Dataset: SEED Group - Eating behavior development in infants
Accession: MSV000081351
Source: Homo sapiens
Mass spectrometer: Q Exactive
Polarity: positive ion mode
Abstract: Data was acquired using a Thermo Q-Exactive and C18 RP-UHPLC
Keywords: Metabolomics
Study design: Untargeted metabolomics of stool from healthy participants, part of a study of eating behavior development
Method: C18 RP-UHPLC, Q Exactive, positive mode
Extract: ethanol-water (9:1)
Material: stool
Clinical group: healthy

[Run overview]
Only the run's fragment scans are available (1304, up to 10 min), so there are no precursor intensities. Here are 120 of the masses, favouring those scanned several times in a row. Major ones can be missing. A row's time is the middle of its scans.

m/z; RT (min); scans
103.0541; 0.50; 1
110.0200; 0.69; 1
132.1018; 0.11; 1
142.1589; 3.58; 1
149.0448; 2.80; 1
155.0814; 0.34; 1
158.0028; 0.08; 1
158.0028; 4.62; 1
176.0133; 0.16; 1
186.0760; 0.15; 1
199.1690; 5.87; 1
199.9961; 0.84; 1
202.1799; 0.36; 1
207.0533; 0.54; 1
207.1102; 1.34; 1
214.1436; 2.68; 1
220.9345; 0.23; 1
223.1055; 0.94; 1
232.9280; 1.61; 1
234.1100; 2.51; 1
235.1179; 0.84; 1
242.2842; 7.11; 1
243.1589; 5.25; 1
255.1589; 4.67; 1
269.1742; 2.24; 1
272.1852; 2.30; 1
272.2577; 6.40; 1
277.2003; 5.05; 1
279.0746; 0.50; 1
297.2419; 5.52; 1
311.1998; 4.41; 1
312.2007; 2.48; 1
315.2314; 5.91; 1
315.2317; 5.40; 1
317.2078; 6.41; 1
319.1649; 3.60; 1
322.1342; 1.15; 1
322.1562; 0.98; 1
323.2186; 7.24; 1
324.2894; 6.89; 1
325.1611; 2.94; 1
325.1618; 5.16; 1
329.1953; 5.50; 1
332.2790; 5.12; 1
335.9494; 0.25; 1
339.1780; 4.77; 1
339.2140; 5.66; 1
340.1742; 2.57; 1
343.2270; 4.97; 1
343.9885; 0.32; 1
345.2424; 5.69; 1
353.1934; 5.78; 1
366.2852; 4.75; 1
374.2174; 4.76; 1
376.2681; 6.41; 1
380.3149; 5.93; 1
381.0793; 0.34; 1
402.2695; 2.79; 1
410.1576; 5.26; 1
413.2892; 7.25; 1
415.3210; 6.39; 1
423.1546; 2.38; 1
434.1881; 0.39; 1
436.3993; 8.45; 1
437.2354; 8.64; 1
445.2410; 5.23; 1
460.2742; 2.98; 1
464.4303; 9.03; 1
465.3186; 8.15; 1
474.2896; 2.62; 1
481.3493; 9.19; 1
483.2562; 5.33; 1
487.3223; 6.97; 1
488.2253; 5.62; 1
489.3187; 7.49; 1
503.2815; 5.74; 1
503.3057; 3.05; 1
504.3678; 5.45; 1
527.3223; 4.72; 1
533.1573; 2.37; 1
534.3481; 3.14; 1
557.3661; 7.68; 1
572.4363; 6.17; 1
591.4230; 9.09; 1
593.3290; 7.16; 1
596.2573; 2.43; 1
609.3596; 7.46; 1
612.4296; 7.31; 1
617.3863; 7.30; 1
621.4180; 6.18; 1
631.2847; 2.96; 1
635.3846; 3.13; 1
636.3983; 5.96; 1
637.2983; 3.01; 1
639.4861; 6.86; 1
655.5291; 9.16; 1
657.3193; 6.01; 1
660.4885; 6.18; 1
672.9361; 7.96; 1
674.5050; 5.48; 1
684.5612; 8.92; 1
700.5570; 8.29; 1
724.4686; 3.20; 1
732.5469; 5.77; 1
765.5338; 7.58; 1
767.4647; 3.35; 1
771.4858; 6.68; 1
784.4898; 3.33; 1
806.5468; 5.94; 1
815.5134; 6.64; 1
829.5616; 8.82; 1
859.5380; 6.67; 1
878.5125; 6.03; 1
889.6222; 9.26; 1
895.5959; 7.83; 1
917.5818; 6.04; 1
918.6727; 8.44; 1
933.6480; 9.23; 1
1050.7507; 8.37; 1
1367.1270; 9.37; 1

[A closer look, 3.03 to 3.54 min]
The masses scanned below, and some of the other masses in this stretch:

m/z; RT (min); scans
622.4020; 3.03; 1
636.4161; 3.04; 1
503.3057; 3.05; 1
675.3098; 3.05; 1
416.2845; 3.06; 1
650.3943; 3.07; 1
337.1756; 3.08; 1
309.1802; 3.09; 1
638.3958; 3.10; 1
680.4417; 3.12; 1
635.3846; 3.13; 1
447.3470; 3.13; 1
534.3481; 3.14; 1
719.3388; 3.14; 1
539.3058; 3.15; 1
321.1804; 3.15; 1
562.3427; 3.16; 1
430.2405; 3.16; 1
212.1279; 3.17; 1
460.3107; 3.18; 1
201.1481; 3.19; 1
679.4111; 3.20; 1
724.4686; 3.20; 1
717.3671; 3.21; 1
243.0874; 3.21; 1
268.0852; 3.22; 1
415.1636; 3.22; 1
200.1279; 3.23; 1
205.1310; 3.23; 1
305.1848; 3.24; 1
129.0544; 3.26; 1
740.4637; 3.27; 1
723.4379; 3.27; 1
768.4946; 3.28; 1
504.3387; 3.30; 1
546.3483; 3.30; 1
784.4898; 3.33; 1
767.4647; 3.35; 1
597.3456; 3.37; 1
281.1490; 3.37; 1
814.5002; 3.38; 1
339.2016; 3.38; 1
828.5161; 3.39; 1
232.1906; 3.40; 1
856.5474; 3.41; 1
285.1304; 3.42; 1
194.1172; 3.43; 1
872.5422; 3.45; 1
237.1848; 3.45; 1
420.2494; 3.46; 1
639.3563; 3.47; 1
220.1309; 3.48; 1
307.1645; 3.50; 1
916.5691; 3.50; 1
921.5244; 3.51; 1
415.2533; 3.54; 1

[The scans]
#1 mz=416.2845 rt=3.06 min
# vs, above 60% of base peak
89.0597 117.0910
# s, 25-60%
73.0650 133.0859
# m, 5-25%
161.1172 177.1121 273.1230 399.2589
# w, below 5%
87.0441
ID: Likely 3,6,9,12,15,18,21,24-octaoxahexacosan-1-ol, CCOCCOCCOCCOCCOCCOCCOCCOCCO (C18H38O9, [M+NH4]+). (p = 0.74).
Possible structures for C18H38O9 [M+NH4]+ (probability):
- 3,6,9,12,15,18,21,24-octaoxahexacosan-1-ol, CCOCCOCCOCCOCCOCCOCCOCCOCCO (0.74)
- something else (0.26)
Annotated peaks:
- m/z 399.2589 C18H39O9+ (loss of NH3)
- m/z 177.1121 C8H17O4+
- m/z 161.1172 C8H17O3+
- m/z 117.0910 C6H13O2+
- m/z 89.0597 C4H9O2+
- m/z 87.0441 C4H7O2+
- m/z 73.0650 C4H9O+

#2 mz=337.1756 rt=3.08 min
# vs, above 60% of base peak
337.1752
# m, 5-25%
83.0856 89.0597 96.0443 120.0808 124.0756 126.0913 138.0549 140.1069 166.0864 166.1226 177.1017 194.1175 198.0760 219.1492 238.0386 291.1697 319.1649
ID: C17H25N2O5+; most likely C17H24N2O5 as [M+H]+. No structure assigned. (p = 0.83).
Annotated peaks:
- m/z 337.1752 C17H25N2O5+ (precursor)
- m/z 319.1649 C17H23N2O4+ (loss of H2O)
- m/z 291.1697 C16H23N2O3+ (loss of CH2O2)
- m/z 219.1492 C13H19N2O+ (loss of C4H6O4)
- m/z 198.0760 C9H12NO4+ (loss of C8H13NO)
- m/z 194.1175 C11H16NO2+ (loss of C6H9NO3)
- m/z 177.1017 C10H13N2O+ (loss of C7H12O4)
- m/z 166.1226 C10H16NO+ (loss of C7H9NO4)
- m/z 166.0864 C9H12NO2+ (loss of C8H13NO3)
- m/z 140.1069 C8H14NO+ (loss of C9H11NO4)
- m/z 138.0549 C7H8NO2+ (loss of C10H17NO3)
- m/z 126.0913 C7H12NO+
- m/z 124.0756 C7H10NO+
- m/z 120.0808 C8H10N+
- m/z 96.0443 C5H6NO+
- m/z 83.0856 C6H11+

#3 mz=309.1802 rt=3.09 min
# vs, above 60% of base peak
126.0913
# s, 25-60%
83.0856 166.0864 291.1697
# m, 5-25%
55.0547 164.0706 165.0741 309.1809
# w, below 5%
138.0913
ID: Ion formula probably C16H25N2O4+. A better scan would help confirm this. (p = 0.76).
Annotated peaks:
- m/z 309.1809 C16H25N2O4+ (precursor)
- m/z 291.1697 C16H23N2O3+ (loss of H2O)
- m/z 166.0864 C9H12NO2+ (loss of C7H13NO2)
- m/z 164.0706 C9H10NO2+ (loss of C7H15NO2)
- m/z 138.0913 C8H12NO+ (loss of C8H13NO3)
- m/z 126.0913 C7H12NO+ (loss of C9H13NO3)
- m/z 83.0856 C6H11+
- m/z 55.0547 C4H7+

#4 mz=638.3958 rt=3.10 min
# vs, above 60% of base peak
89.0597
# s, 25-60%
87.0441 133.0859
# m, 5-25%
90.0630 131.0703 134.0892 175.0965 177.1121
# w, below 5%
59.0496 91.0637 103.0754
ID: C27H60NO15+; most likely C27H56O15 as [M+NH4]+. No structure assigned. (p = 0.72).
Annotated peaks:
- m/z 177.1121 C8H17O4+
- m/z 175.0965 C8H15O4+
- m/z 131.0703 C6H11O3+
- m/z 103.0754 C5H11O2+
- m/z 89.0597 C4H9O2+
- m/z 87.0441 C4H7O2+
- m/z 59.0496 C3H7O+

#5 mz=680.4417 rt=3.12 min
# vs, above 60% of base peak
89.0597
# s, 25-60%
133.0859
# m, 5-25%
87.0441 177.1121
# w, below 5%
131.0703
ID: C30H66NO15+; most likely C30H62O15 as [M+NH4]+. No structure assigned. (p = 0.87). Class: Organooxygen compounds.
Possible structures for C30H62O15 [M+NH4]+ (probability):
- CCOCCOCCOCCOCCOCCOCCOCCOCCOCCOCCOCCOCCOCCOCCO (0.43)
- OCCOCCOCCOCCOCCOCCOCCCCOCCOCCOCCOCCOCCOCCOCCO (0.17)
- something else (0.40)
Annotated peaks:
- m/z 177.1121 C8H17O4+
- m/z 131.0703 C6H11O3+
- m/z 89.0597 C4H9O2+
- m/z 87.0441 C4H7O2+

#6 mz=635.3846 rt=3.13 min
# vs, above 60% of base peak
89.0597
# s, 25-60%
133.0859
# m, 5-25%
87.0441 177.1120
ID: Likely HO-PEG14-OH, OCCOCCOCCOCCOCCOCCOCCOCCOCCOCCOCCOCCOCCOCCO (C28H58O15, [M+H]+). (p = 0.83).
Possible structures for C28H58O15 [M+H]+ (probability):
- HO-PEG14-OH, OCCOCCOCCOCCOCCOCCOCCOCCOCCOCCOCCOCCOCCOCCO (0.83)
- something else (0.17)
Annotated peaks:
- m/z 177.1120 C8H17O4+
- m/z 89.0597 C4H9O2+
- m/z 87.0441 C4H7O2+

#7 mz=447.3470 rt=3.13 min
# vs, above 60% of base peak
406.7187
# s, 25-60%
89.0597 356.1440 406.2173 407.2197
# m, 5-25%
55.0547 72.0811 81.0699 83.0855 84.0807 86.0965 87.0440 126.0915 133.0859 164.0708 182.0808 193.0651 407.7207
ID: By mass alone: 126.0915 C7H12NO+, 89.0597 C4H9O2+, 87.0440 C4H7O2+, 86.0965 C5H12N+, 84.0807 C5H10N+, 83.0855 C6H11+, 81.0699 C6H9+, 72.0811 C4H10N+, 55.0547 C4H7+. Commonly read as 89.0597 (polyethylene glycol unit), though other structures fit.

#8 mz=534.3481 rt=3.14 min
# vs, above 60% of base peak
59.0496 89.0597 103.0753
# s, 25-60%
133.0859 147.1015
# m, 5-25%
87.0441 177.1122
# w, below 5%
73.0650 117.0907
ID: Likely COCCOCCOCCOCCOCCOCCOCCOCCOCCOCCOCCO (C23H48O12, [M+NH4]+). (p = 0.72). Class: Organooxygen compounds.
Possible structures for C23H48O12 [M+NH4]+ (probability):
- COCCOCCOCCOCCOCCOCCOCCOCCOCCOCCOCCO (0.72)
- something else (0.28)
Annotated peaks:
- m/z 177.1122 C8H17O4+
- m/z 147.1015 C7H15O3+
- m/z 117.0907 C6H13O2+
- m/z 103.0753 C5H11O2+
- m/z 89.0597 C4H9O2+
- m/z 87.0441 C4H7O2+
- m/z 73.0650 C4H9O+
- m/z 59.0496 C3H7O+

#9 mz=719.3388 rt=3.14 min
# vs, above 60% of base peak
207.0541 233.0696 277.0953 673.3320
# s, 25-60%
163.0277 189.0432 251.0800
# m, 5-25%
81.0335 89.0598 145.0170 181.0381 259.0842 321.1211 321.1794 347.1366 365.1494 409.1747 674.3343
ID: Precursor loses CH2O2 to 673.3320. By mass alone: 89.0598 C4H9O2+, 81.0335 C5H5O+.

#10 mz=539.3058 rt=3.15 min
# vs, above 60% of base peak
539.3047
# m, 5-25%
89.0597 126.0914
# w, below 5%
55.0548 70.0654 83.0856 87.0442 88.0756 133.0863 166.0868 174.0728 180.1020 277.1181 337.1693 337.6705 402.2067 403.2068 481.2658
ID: By mass alone: 166.0868 C9H12NO2+, 126.0914 C7H12NO+, 89.0597 C4H9O2+, 88.0756 C4H10NO+, 87.0442 C4H7O2+, 83.0856 C6H11+, 70.0654 C4H8N+, 55.0548 C4H7+. Commonly read as 89.0597 (polyethylene glycol unit), 70.0654 (proline immonium), though other structures fit.

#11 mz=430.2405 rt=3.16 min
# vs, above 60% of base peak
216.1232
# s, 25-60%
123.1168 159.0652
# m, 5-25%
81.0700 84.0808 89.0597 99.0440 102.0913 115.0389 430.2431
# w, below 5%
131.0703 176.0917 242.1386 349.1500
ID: Likely COC(=O)CCC(=O)OCCN1C(C)(C)CC(OC(=O)CCC(=O)OC)CC1(C)C (C21H35NO8, [M+H]+). (p = 0.77). Class: Carboxylic acids and derivatives.
Possible structures for C21H35NO8 [M+H]+ (probability):
- COC(=O)CCC(=O)OCCN1C(C)(C)CC(OC(=O)CCC(=O)OC)CC1(C)C (0.77)
- something else (0.23)
Annotated peaks:
- m/z 430.2431 C21H36NO8+ (precursor)
- m/z 242.1386 C12H20NO4+ (loss of C9H16O4)
- m/z 216.1232 C10H18NO4+
- m/z 176.0917 C7H14NO4+
- m/z 159.0652 C7H11O4+
- m/z 131.0703 C6H11O3+
- m/z 123.1168 C9H15+
- m/z 115.0389 C5H7O3+
- m/z 102.0913 C5H12NO+
- m/z 99.0440 C5H7O2+
- m/z 89.0597 C4H9O2+
- m/z 84.0808 C5H10N+ tetrahydropyridinium (piperidine type)
- m/z 81.0700 C6H9+

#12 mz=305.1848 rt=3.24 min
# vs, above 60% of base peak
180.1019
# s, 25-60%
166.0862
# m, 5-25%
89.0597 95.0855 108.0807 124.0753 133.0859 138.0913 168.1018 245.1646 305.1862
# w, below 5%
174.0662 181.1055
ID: Ion formula C17H25N2O3+; adduct and structure open. (p = 0.98).
Annotated peaks:
- m/z 305.1862 C17H25N2O3+ (precursor)
- m/z 245.1646 C15H21N2O+ (loss of C2H4O2)
- m/z 180.1019 C10H14NO2+ (loss of C7H11NO)
- m/z 168.1018 C9H14NO2+ (loss of C8H11NO)
- m/z 166.0862 C9H12NO2+ (loss of C8H13NO)
- m/z 138.0913 C8H12NO+ (loss of C9H13NO2)
- m/z 124.0753 C7H10NO+ (loss of C10H15NO2)
- m/z 108.0807 C7H10N+ (loss of C10H15NO3)
- m/z 95.0855 C7H11+

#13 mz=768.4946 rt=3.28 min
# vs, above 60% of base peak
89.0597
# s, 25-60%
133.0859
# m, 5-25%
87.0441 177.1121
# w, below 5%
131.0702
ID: C34H74NO17+; most likely C34H70O17 as [M+NH4]+. No structure assigned. (p = 0.83). Class: Organooxygen compounds.
Possible structures for C34H70O17 [M+NH4]+ (probability):
- CCOCCOCCOCCOCCOCCOCCOCCOCCOCCOCCOCCOCCOCCOCCOCCOCCO (in silico) (0.14)
- something else (0.86)
Annotated peaks:
- m/z 177.1121 C8H17O4+
- m/z 131.0702 C6H11O3+
- m/z 89.0597 C4H9O2+
- m/z 87.0441 C4H7O2+

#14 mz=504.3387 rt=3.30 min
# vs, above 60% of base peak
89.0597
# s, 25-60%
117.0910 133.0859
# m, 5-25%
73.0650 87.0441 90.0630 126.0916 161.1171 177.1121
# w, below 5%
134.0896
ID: [M+NH4]+ of C22H46O11; best candidate, uncertain: CCOCCOCCOCCOCCOCCOCCOCCOCCOCCOCCO. (p = 0.60).
Possible structures for C22H46O11 [M+NH4]+ (probability):
- CCOCCOCCOCCOCCOCCOCCOCCOCCOCCOCCO (0.60)
- something else (0.40)
Annotated peaks:
- m/z 177.1121 C8H17O4+
- m/z 161.1171 C8H17O3+
- m/z 117.0910 C6H13O2+
- m/z 89.0597 C4H9O2+
- m/z 87.0441 C4H7O2+
- m/z 73.0650 C4H9O+

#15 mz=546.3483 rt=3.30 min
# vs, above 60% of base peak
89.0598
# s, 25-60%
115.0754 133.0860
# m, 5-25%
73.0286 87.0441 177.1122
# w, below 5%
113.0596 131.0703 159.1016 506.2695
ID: [M+NH4]+ of C24H48O12; best candidate, uncertain: C=COCCOCCOCCOCCOCCOCCOCCOCCOCCOCCOCCO. (p = 0.53).
Possible structures for C24H48O12 [M+NH4]+ (probability):
- C=COCCOCCOCCOCCOCCOCCOCCOCCOCCOCCOCCO (0.53)
- something else (0.47)
Annotated peaks:
- m/z 177.1122 C8H17O4+
- m/z 159.1016 C8H15O3+
- m/z 131.0703 C6H11O3+
- m/z 115.0754 C6H11O2+
- m/z 113.0596 C6H9O2+
- m/z 89.0598 C4H9O2+
- m/z 87.0441 C4H7O2+
- m/z 73.0286 C3H5O2+

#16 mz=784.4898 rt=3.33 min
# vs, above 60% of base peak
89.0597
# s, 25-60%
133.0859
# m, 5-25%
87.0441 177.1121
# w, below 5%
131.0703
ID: Likely HO-PEG17-OH, OCCOCCOCCOCCOCCOCCOCCOCCOCCOCCOCCOCCOCCOCCOCCOCCOCCO (C34H70O18, [M+NH4]+). (p = 0.87).
Possible structures for C34H70O18 [M+NH4]+ (probability):
- HO-PEG17-OH, OCCOCCOCCOCCOCCOCCOCCOCCOCCOCCOCCOCCOCCOCCOCCOCCOCCO (0.87)
- something else (0.13)
Annotated peaks:
- m/z 177.1121 C8H17O4+
- m/z 131.0703 C6H11O3+
- m/z 89.0597 C4H9O2+
- m/z 87.0441 C4H7O2+

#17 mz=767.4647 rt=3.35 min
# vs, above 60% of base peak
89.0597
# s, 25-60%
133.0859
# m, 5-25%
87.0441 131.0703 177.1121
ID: Comes out with scan 16, and together they fit one molecule, C34H70O18, as [M+NH4]+ there and [M+H]+ here. Likely HO-PEG17-OH, OCCOCCOCCOCCOCCOCCOCCOCCOCCOCCOCCOCCOCCOCCOCCOCCOCCO (C34H70O18, [M+H]+). (p = 0.80). Class: Organooxygen compounds.
Possible structures for C34H70O18 [M+H]+ (probability):
- HO-PEG17-OH, OCCOCCOCCOCCOCCOCCOCCOCCOCCOCCOCCOCCOCCOCCOCCOCCOCCO (0.80)
- something else (0.20)
Annotated peaks:
- m/z 177.1121 C8H17O4+
- m/z 131.0703 C6H11O3+
- m/z 89.0597 C4H9O2+
- m/z 87.0441 C4H7O2+

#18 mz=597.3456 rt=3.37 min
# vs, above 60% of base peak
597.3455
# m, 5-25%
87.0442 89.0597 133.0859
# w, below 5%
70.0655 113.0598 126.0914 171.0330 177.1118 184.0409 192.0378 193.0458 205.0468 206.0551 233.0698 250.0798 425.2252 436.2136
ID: By mass alone: 126.0914 C7H12NO+, 113.0598 C6H9O2+, 89.0597 C4H9O2+, 87.0442 C4H7O2+, 70.0655 C4H8N+. Commonly read as 89.0597 (polyethylene glycol unit), though other structures fit.

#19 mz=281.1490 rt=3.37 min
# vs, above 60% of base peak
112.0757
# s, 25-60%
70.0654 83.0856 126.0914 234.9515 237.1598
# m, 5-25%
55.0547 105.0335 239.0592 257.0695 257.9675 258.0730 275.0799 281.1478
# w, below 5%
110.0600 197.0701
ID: Ion formula probably C14H21N2O4+. (p = 0.68).
Annotated peaks:
- m/z 281.1478 C14H21N2O4+ (precursor)
- m/z 237.1598 C13H21N2O2+ (loss of CO2)
- m/z 197.0701 C12H9N2O+
- m/z 126.0914 C7H12NO+ (loss of C7H9NO3)
- m/z 112.0757 C6H10NO+ (loss of C8H11NO3)
- m/z 110.0600 C6H8NO+ (loss of C8H13NO3)
- m/z 105.0335 C7H5O+ (loss of C7H16N2O3)
- m/z 83.0856 C6H11+ (loss of C8H10N2O4)
- m/z 70.0654 C4H8N+
- m/z 55.0547 C4H7+

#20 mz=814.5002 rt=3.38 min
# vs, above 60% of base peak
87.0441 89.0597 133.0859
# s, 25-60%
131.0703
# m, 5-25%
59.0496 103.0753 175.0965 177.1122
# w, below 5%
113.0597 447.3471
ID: C35H76NO19+; most likely C35H72O19 as [M+NH4]+. No structure assigned. A better scan would help confirm this. (p = 0.83).
Possible structures for C35H72O19 [M+NH4]+ (probability):
- OCCOCCOCCOCCOCCOCCOCCOCCOCCOCCOCCOCCOCCOCCOCCOCCOCC(O)CO (in silico) (0.06)
- OCCOCCOCCOCCOCC(COCCOCCOCCO)(COCCOCCOCCOCCO)COCCOCCOCCOCCO (0.04)
- something else (0.90)
Annotated peaks:
- m/z 447.3471 C28H47O4+
- m/z 177.1122 C8H17O4+
- m/z 175.0965 C8H15O4+
- m/z 131.0703 C6H11O3+
- m/z 113.0597 C6H9O2+
- m/z 103.0753 C5H11O2+
- m/z 89.0597 C4H9O2+
- m/z 87.0441 C4H7O2+
- m/z 59.0496 C3H7O+

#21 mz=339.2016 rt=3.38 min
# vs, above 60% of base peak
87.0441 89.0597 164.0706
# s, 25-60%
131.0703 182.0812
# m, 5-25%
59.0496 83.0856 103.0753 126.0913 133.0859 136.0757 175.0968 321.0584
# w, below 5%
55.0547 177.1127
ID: C15H31O8+; most likely C15H30O8 as [M+H]+. No structure assigned. A better scan would help confirm this. (p = 0.83).
Possible structures for C15H30O8 [M+H]+ (probability):
- COCCOCCOCCOCCOCCOCCC(=O)OC (0.26)
- something else (0.74)
Annotated peaks:
- m/z 177.1127 C8H17O4+ (loss of C7H14O4)
- m/z 175.0968 C8H15O4+ (loss of C7H16O4)
- m/z 131.0703 C6H11O3+
- m/z 103.0753 C5H11O2+
- m/z 89.0597 C4H9O2+
- m/z 87.0441 C4H7O2+
- m/z 83.0856 C6H11+
- m/z 59.0496 C3H7O+
- m/z 55.0547 C4H7+

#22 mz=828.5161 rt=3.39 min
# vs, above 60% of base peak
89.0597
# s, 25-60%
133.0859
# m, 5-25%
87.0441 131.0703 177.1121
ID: Likely OCCOCCOCCOCCOCCOCCOCCOCCOCCOCCOCCOCCOCCOCCOCCOCCOCCOCCO (C36H74O19, [M+NH4]+). (p = 0.70). Class: Organooxygen compounds.
Possible structures for C36H74O19 [M+NH4]+ (probability):
- OCCOCCOCCOCCOCCOCCOCCOCCOCCOCCOCCOCCOCCOCCOCCOCCOCCOCCO (0.70)
- something else (0.30)
Annotated peaks:
- m/z 177.1121 C8H17O4+
- m/z 131.0703 C6H11O3+
- m/z 89.0597 C4H9O2+
- m/z 87.0441 C4H7O2+

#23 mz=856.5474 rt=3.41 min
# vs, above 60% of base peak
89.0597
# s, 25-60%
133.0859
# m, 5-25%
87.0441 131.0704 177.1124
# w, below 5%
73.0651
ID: By mass alone: 131.0704 C6H11O3+, 89.0597 C4H9O2+, 87.0441 C4H7O2+. Commonly read as 89.0597 (polyethylene glycol unit), though other structures fit.

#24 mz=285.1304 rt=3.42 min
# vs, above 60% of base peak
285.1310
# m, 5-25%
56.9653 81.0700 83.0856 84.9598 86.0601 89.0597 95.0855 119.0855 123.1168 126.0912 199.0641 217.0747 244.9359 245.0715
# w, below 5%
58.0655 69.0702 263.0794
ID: By mass alone: 123.1168 C9H15+, 119.0855 C9H11+, 95.0855 C7H11+, 89.0597 C4H9O2+, 86.0601 C4H8NO+, 83.0856 C6H11+, 81.0700 C6H9+, 69.0702 C5H9+, 58.0655 C3H8N+. Commonly read as 89.0597 (polyethylene glycol unit), though other structures fit.

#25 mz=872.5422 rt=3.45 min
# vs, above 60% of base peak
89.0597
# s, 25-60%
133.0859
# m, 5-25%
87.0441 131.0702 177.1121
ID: Likely OCCOCCOCCOCCOCCOCCOCCOCCOCCOCCOCCOCCOCCOCCOCCOCCOCCOCCOCCO (C38H78O20, [M+NH4]+). (p = 0.73). Class: Organooxygen compounds.
Possible structures for C38H78O20 [M+NH4]+ (probability):
- OCCOCCOCCOCCOCCOCCOCCOCCOCCOCCOCCOCCOCCOCCOCCOCCOCCOCCOCCO (0.73)
- something else (0.27)
Annotated peaks:
- m/z 177.1121 C8H17O4+
- m/z 131.0702 C6H11O3+
- m/z 89.0597 C4H9O2+
- m/z 87.0441 C4H7O2+

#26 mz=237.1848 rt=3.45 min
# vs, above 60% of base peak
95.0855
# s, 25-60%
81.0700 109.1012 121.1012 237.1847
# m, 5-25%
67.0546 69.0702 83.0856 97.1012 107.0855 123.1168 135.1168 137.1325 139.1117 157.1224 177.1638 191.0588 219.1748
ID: C15H25O2+; most likely C15H24O2 as [M+H]+. No structure assigned. (p = 0.87).
Annotated peaks:
- m/z 237.1847 C15H25O2+ (precursor)
- m/z 219.1748 C15H23O+ (loss of H2O)
- m/z 177.1638 C13H21+ (loss of C2H4O2)
- m/z 157.1224 C9H17O2+ (loss of C6H8)
- m/z 139.1117 C9H15O+ (loss of C6H10O)
- m/z 137.1325 C10H17+ (loss of C5H8O2)
- m/z 135.1168 C10H15+ (loss of C5H10O2)
- m/z 123.1168 C9H15+ (loss of C6H10O2)
- m/z 121.1012 C9H13+ (loss of C6H12O2)
- m/z 109.1012 C8H13+ (loss of C7H12O2)
- m/z 107.0855 C8H11+ (loss of C7H14O2)
- m/z 97.1012 C7H13+ (loss of C8H12O2)
- m/z 95.0855 C7H11+ (loss of C8H14O2)
- m/z 83.0856 C6H11+ (loss of C9H14O2)
- m/z 81.0700 C6H9+ (loss of C9H16O2)
- m/z 69.0702 C5H9+ (loss of C10H16O2)
- m/z 67.0546 C5H7+ (loss of C10H18O2)

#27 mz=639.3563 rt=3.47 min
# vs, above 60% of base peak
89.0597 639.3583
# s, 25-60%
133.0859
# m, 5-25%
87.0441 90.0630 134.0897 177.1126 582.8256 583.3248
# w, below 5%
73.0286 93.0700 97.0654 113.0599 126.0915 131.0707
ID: C28H56NaO14+; most likely C28H56O14 as [M+Na]+. No structure assigned. Another ion of the same compound would help confirm this. (p = 0.88).
Annotated peaks:
- m/z 639.3583 C28H56NaO14+ (precursor)
- m/z 177.1126 C8H17O4+
- m/z 131.0707 C6H11O3+
- m/z 113.0599 C6H9O2+
- m/z 97.0654 C6H9O+
- m/z 93.0700 C7H9+
- m/z 89.0597 C4H9O2+
- m/z 87.0441 C4H7O2+
- m/z 73.0286 C3H5O2+

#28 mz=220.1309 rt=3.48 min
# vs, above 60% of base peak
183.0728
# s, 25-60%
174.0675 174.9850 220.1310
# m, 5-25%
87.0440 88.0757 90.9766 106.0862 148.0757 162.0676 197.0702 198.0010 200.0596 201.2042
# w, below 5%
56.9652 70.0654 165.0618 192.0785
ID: Ion formula probably C11H19NNaO2+. Another ion of the same compound would help confirm this.

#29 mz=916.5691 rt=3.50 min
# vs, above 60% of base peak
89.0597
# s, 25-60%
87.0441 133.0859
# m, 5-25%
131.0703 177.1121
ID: Likely OCCOCCOCCOCCOCCOCCOCCOCCOCCOCCOCCOCCOCCOCCOCCOCCOCCOCCOCCOCCO (C40H82O21, [M+NH4]+). (p = 0.77). Class: Organooxygen compounds.
Possible structures for C40H82O21 [M+NH4]+ (probability):
- OCCOCCOCCOCCOCCOCCOCCOCCOCCOCCOCCOCCOCCOCCOCCOCCOCCOCCOCCOCCO (0.77)
- something else (0.23)
Annotated peaks:
- m/z 177.1121 C8H17O4+
- m/z 131.0703 C6H11O3+
- m/z 89.0597 C4H9O2+
- m/z 87.0441 C4H7O2+

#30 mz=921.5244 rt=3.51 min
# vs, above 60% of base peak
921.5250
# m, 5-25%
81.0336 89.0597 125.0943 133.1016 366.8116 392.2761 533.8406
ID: Elutes with scan 29, and together they fit one molecule, C40H82O21, as [M+NH4]+ there and [M+Na]+ here. [M+Na]+ of C40H82O21; best candidate, uncertain: OCCOCCOCCOCCOCCOCCOCCOCCOCCOCCOCCOCCOCCOCCOCCOCCOCCOCCOCCOCCO. A better scan would help confirm this. (p = 0.60).
Possible structures for C40H82O21 [M+Na]+ (probability):
- OCCOCCOCCOCCOCCOCCOCCOCCOCCOCCOCCOCCOCCOCCOCCOCCOCCOCCOCCOCCO (0.60)
- something else (0.40)
Annotated peaks:
- m/z 921.5250 C40H82NaO21+ (precursor)
- m/z 125.0943 C6H14NaO+
- m/z 89.0597 C4H9O2+
- m/z 81.0336 C5H5O+

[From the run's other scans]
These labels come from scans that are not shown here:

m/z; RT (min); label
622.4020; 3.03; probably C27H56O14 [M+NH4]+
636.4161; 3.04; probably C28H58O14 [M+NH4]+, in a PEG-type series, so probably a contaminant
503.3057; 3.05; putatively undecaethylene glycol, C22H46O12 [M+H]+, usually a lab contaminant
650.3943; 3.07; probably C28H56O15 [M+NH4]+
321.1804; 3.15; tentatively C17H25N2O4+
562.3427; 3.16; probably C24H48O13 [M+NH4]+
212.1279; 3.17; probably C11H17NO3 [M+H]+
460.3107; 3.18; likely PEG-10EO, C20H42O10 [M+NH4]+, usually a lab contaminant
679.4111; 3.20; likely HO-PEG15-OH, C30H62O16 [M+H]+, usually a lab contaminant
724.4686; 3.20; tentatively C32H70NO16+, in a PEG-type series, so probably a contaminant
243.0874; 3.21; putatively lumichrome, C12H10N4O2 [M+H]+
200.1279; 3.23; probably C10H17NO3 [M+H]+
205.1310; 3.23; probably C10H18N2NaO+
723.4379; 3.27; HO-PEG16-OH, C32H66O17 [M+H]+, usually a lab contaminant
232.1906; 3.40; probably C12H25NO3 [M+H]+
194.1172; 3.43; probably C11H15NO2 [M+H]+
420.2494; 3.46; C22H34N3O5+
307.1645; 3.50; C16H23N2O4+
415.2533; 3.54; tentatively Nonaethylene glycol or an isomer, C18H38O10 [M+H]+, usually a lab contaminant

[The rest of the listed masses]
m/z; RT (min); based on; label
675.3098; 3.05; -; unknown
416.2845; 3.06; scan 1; likely 3,6,9,12,15,18,21,24-octaoxahexacosan-1-ol, C18H38O9 [M+NH4]+, usually a lab contaminant
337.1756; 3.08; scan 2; probably C17H24N2O5 [M+H]+
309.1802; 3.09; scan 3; tentatively C16H25N2O4+
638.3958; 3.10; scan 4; probably C27H56O15 [M+NH4]+
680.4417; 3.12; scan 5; probably C30H62O15 [M+NH4]+, in a PEG-type series, so probably a contaminant
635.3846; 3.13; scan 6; likely HO-PEG14-OH, C28H58O15 [M+H]+, usually a lab contaminant
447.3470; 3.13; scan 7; unknown
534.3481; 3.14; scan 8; likely COCCOCCOCCOCCOCCOCCOCCOCCOCCOCCOCCO, C23H48O12 [M+NH4]+, usually a lab contaminant
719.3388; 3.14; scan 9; unknown
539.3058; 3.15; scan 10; unknown
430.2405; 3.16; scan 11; likely COC(=O)CCC(=O)OCCN1C(C)(C)CC(OC(=O)CCC(=O)OC)CC1(C)C, C21H35NO8 [M+H]+, usually a lab contaminant
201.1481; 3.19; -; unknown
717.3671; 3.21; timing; probably [M+K]+ of the molecule that gives 679.4111 (likely HO-PEG15-OH), usually a lab contaminant
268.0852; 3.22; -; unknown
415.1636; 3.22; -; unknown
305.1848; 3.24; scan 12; C17H25N2O3+
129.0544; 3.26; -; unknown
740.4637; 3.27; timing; probably [M+NH4]+ of the molecule that gives 723.4379 (HO-PEG16-OH), usually a lab contaminant
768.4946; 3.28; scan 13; probably C34H70O17 [M+NH4]+, in a PEG-type series, so probably a contaminant
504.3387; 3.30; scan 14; tentatively CCOCCOCCOCCOCCOCCOCCOCCOCCOCCOCCO, C22H46O11 [M+NH4]+, usually a lab contaminant
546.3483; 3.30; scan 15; tentatively C=COCCOCCOCCOCCOCCOCCOCCOCCOCCOCCOCCO, C24H48O12 [M+NH4]+, usually a lab contaminant
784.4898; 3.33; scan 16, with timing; probably [M+NH4]+ of the molecule that gives 767.4647 (likely HO-PEG17-OH), usually a lab contaminant
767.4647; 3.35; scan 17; likely HO-PEG17-OH, C34H70O18 [M+H]+, usually a lab contaminant
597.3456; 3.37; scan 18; unknown
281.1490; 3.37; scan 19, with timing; tentatively C14H21N2O4+, though it may just be [M+2Na-H]+ of the molecule that gives 237.1848 (C15H24O2)
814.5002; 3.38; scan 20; probably C35H72O19 [M+NH4]+
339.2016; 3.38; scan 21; probably C15H30O8 [M+H]+
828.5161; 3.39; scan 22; likely OCCOCCOCCOCCOCCOCCOCCOCCOCCOCCOCCOCCOCCOCCOCCOCCOCCOCCO, C36H74O19 [M+NH4]+, usually a lab contaminant
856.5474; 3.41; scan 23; unknown
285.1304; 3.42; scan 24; unknown
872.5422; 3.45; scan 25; likely OCCOCCOCCOCCOCCOCCOCCOCCOCCOCCOCCOCCOCCOCCOCCOCCOCCOCCOCCO, C38H78O20 [M+NH4]+, usually a lab contaminant
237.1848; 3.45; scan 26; probably C15H24O2 [M+H]+
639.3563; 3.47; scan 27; probably C28H56O14 [M+Na]+
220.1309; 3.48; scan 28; tentatively C11H19NNaO2+
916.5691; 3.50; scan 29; likely OCCOCCOCCOCCOCCOCCOCCOCCOCCOCCOCCOCCOCCOCCOCCOCCOCCOCCOCCOCCO, C40H82O21 [M+NH4]+, usually a lab contaminant
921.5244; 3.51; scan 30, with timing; probably [M+Na]+ of the molecule that gives 916.5691 (C40H82O21), usually a lab contaminant

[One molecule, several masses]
- At 3.20 min, 2 masses probably come from one molecule, likely HO-PEG15-OH (C30H62O16), usually a lab contaminant: 679.4111 [M+H]+ and 717.3671 [M+K]+.
- At 3.27 min, 2 masses probably come from one molecule, HO-PEG16-OH (C32H66O17), usually a lab contaminant: 723.4379 [M+H]+ and 740.4637 [M+NH4]+.
- At 3.35 min, 2 masses probably come from one molecule, likely HO-PEG17-OH (C34H70O18), usually a lab contaminant: 767.4647 [M+H]+ and 784.4898 [M+NH4]+.
- At 3.50 min, 2 masses probably come from one molecule, likely OCCOCCOCCOCCOCCOCCOCCOCCOCCOCCOCCOCCOCCOCCOCCOCCOCCOCCOCCOCCO (C40H82O21), usually a lab contaminant: 916.5691 [M+NH4]+ and 921.5244 [M+Na]+.